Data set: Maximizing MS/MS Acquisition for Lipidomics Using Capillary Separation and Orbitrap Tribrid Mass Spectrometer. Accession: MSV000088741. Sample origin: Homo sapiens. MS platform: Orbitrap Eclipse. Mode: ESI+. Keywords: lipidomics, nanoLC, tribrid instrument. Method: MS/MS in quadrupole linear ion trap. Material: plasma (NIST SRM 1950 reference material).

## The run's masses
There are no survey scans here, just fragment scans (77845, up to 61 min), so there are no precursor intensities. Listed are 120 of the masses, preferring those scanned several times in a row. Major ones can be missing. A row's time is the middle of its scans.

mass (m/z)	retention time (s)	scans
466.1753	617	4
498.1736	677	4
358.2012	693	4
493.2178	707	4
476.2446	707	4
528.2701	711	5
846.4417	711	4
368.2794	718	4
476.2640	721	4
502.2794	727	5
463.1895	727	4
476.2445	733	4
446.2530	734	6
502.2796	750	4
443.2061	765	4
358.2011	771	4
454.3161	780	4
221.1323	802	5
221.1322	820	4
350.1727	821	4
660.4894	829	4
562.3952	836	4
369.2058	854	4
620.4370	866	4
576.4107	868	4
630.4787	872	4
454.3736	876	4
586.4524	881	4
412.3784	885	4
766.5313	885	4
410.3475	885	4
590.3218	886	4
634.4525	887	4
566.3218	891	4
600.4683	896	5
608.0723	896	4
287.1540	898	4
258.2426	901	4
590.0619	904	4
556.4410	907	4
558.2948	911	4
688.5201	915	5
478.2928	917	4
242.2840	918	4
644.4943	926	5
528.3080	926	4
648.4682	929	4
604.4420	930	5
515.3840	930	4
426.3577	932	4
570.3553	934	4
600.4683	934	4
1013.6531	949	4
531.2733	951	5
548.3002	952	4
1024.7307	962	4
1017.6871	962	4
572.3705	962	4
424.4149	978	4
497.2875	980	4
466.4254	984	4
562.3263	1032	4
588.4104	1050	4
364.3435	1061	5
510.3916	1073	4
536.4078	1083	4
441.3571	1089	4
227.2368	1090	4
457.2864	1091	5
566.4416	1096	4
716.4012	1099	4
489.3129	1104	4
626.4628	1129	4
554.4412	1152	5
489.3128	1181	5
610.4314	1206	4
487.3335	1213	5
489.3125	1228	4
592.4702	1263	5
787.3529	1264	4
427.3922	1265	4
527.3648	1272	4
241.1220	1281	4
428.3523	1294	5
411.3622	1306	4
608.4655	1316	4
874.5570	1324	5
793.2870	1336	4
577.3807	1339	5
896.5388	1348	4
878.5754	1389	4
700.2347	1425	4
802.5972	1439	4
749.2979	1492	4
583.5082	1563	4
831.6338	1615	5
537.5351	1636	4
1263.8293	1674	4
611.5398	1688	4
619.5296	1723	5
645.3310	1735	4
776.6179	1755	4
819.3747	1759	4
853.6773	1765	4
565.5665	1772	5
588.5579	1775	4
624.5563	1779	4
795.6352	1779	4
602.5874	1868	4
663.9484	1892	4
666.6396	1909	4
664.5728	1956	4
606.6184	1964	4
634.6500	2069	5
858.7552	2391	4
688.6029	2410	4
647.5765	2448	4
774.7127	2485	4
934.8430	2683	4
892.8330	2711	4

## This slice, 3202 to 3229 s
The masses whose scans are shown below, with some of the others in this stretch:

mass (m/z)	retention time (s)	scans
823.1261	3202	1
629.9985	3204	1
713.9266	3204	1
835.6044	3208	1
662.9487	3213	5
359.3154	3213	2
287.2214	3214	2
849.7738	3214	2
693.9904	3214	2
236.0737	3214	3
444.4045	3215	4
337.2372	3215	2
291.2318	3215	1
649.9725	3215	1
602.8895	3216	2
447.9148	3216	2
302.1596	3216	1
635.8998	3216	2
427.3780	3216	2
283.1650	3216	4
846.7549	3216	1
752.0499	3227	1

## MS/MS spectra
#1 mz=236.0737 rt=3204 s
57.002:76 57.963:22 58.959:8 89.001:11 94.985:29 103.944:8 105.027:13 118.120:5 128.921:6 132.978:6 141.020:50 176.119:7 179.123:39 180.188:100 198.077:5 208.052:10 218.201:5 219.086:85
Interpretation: Ion formula probably C12H14NO2S+. A better scan would help confirm this.

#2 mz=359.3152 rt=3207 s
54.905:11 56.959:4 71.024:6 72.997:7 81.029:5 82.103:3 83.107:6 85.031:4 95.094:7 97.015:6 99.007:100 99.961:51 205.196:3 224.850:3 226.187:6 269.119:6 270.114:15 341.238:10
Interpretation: No annotation.

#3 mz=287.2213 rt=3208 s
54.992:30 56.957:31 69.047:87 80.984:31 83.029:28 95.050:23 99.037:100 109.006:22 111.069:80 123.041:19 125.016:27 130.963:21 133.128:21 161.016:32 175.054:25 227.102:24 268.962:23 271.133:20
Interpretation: Ion formula probably C16H31O4+. A better scan would help confirm this. Much of the strong signal is not assigned to this ion.

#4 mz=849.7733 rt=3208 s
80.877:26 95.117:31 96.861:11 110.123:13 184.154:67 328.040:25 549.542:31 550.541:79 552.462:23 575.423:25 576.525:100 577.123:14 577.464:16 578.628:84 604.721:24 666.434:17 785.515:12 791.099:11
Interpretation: Ion formula probably C53H102NO6+. The selected precursor is its M+1 isotope peak.

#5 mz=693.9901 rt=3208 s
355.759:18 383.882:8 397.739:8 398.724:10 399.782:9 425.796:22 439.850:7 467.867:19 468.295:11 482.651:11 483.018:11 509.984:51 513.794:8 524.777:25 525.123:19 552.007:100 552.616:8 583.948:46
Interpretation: Reads as inorganic or metal-containing ion.

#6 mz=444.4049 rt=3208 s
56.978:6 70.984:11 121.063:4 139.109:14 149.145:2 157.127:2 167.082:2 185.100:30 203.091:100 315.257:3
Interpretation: Composition C26H54NO4+; not identified further. A better scan would help confirm this. Much of the strong signal is not assigned to this ion.

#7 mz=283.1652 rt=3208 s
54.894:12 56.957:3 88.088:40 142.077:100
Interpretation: Ion formula probably C14H23N2O4+.
Fragment ions: m/z 142.077 C11H10+•

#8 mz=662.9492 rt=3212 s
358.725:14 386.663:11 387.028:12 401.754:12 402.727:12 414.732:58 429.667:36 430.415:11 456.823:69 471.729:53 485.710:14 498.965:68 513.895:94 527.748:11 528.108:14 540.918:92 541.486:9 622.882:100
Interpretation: Reads as inorganic or metal-containing ion.

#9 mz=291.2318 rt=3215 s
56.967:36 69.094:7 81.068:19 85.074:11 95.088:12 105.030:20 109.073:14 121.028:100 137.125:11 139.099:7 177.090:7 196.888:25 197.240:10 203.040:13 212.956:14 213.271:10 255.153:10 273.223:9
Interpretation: Composition C19H31O2+; not identified further.

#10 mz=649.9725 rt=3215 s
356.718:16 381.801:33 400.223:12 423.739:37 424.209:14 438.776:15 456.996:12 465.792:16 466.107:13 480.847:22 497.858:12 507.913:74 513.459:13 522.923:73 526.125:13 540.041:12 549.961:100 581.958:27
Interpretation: Reads as inorganic or metal-containing ion.

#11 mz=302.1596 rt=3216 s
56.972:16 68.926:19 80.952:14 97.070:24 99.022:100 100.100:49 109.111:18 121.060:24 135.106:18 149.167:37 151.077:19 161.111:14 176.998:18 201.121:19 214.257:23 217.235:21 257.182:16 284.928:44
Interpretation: Composition C14H24NO6+; not identified further. A better scan would help confirm this. Much of the strong signal is not assigned to this ion.

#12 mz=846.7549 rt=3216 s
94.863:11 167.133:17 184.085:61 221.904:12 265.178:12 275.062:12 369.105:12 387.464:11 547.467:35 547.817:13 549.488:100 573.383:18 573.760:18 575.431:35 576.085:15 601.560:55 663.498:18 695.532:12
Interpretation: Composition C53H100NO6+; not identified further. Much of the strong signal is not assigned to this ion.

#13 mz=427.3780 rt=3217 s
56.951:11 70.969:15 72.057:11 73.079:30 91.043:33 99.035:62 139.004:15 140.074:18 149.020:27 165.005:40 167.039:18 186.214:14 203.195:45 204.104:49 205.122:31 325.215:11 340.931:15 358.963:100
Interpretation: Composition C26H51O4+; not identified further. A better scan would help confirm this. Much of the strong signal is not assigned to this ion.

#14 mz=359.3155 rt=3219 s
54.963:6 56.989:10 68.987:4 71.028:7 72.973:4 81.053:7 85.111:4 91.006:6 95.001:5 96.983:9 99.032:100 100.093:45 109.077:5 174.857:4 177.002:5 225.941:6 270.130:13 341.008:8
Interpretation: Composition C21H43O4+; not identified further. A better scan would help confirm this. Much of the strong signal is not assigned to this ion.

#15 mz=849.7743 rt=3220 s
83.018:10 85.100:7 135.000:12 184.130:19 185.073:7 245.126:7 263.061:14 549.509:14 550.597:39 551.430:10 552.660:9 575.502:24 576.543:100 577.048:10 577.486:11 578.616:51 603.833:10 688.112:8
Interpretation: Ion formula probably C53H102NO6+. The selected precursor is its M+1 isotope peak.

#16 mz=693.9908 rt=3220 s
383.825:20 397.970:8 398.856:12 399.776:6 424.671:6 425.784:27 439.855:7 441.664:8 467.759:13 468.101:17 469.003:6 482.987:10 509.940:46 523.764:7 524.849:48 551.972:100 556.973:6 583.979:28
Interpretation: Reads as inorganic or metal-containing ion.

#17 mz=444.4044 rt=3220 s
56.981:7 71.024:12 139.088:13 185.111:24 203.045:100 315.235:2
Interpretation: Composition C26H54NO4+; not identified further. A better scan would help confirm this. Much of the strong signal is not assigned to this ion.

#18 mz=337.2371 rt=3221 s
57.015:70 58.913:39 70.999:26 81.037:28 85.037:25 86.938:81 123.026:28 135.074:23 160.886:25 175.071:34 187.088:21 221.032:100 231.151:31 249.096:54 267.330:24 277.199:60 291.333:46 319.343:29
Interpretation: Ion formula probably C20H33O4+. Much of the strong signal is not assigned to this ion.

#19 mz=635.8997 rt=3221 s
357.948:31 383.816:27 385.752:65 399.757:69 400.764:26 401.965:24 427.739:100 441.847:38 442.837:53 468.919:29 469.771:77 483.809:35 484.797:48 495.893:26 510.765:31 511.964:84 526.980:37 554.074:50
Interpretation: Reads as inorganic or metal-containing ion.

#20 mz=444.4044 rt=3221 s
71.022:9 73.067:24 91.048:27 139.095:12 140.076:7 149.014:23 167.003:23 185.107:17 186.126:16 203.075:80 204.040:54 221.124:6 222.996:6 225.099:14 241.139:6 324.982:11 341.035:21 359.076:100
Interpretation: Composition C26H54NO4+; not identified further. A better scan would help confirm this. Much of the strong signal is not assigned to this ion.

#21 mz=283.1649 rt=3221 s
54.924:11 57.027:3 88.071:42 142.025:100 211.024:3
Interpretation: Ion formula probably C14H23N2O4+. A better scan would help confirm this.
Candidates for C7H11NO2 [2M+H]+, with the chance of each: 1-morpholin-4-ylprop-2-en-1-one, C=CC(=O)N1CCOCC1 (0.24); other (0.76)
Fragment ions: m/z 142.025 C6H6O4+•

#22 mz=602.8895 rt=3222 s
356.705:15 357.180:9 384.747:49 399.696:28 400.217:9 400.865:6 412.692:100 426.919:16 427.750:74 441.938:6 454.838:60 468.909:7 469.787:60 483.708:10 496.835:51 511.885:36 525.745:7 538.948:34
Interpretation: Reads as inorganic or metal-containing ion.

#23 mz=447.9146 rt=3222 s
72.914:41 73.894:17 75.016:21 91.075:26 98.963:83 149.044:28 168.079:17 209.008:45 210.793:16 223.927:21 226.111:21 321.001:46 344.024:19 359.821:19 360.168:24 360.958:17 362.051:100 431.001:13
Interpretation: Unassigned.

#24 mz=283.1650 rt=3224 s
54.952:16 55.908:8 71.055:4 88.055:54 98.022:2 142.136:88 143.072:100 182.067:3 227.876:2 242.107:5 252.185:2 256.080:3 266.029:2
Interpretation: Ion formula probably C14H23N2O4+. A better scan would help confirm this.

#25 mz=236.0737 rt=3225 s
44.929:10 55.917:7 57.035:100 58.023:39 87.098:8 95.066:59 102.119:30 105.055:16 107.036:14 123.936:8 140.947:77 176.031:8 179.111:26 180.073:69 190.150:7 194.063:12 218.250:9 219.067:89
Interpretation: Ion formula probably C12H14NO2S+. A better scan would help confirm this. Much of the strong signal is not assigned to this ion.

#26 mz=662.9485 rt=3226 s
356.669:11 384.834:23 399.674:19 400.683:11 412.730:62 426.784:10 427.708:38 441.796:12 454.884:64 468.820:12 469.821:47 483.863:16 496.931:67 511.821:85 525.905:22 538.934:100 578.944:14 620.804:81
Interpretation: Reads as inorganic or metal-containing ion.

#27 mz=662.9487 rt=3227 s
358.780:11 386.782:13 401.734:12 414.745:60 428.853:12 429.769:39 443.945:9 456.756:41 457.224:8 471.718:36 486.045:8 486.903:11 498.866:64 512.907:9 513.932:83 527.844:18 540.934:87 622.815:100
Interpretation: Reads as inorganic or metal-containing ion.

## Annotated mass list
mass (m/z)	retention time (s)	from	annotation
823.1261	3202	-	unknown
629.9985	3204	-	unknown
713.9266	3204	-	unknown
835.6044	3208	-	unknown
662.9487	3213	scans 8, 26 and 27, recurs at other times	probably an inorganic or metal-containing ion (perhaps background, or a peak's tail)
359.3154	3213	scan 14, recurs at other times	probably C21H43O4+ (the spectrum may be mixed) (perhaps background, or a peak's tail)
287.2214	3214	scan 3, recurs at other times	tentatively C16H31O4+ (the spectrum may be mixed) (perhaps background, or a peak's tail)
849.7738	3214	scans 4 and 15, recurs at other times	perhaps an isotope peak of C53H102NO6+ (perhaps background, or a peak's tail)
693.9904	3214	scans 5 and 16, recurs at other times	probably an inorganic or metal-containing ion (perhaps background, or a peak's tail)
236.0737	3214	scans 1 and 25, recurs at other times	tentatively C12H14NO2S+ (perhaps background, or a peak's tail)
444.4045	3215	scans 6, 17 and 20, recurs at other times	probably C26H54NO4+ (the spectrum may be mixed) (perhaps background, or a peak's tail)
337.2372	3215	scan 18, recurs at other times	tentatively C20H33O4+ (the spectrum may be mixed) (perhaps background, or a peak's tail)
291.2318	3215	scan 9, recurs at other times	probably C19H31O2+ (perhaps background, or a peak's tail)
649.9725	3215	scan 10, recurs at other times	probably an inorganic or metal-containing ion (perhaps background, or a peak's tail)
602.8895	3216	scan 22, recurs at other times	probably an inorganic or metal-containing ion (perhaps background, or a peak's tail)
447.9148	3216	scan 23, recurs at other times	unknown (perhaps background, or a peak's tail)
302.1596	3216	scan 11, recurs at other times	probably C14H24NO6+ (the spectrum may be mixed) (perhaps background, or a peak's tail)
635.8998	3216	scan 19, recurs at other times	probably an inorganic or metal-containing ion (perhaps background, or a peak's tail)
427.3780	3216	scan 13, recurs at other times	probably C26H51O4+ (the spectrum may be mixed) (perhaps background, or a peak's tail)
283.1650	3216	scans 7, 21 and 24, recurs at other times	tentatively C14H23N2O4+ (perhaps background, or a peak's tail)
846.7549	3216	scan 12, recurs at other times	probably C53H100NO6+ (the spectrum may be mixed) (perhaps background, or a peak's tail)
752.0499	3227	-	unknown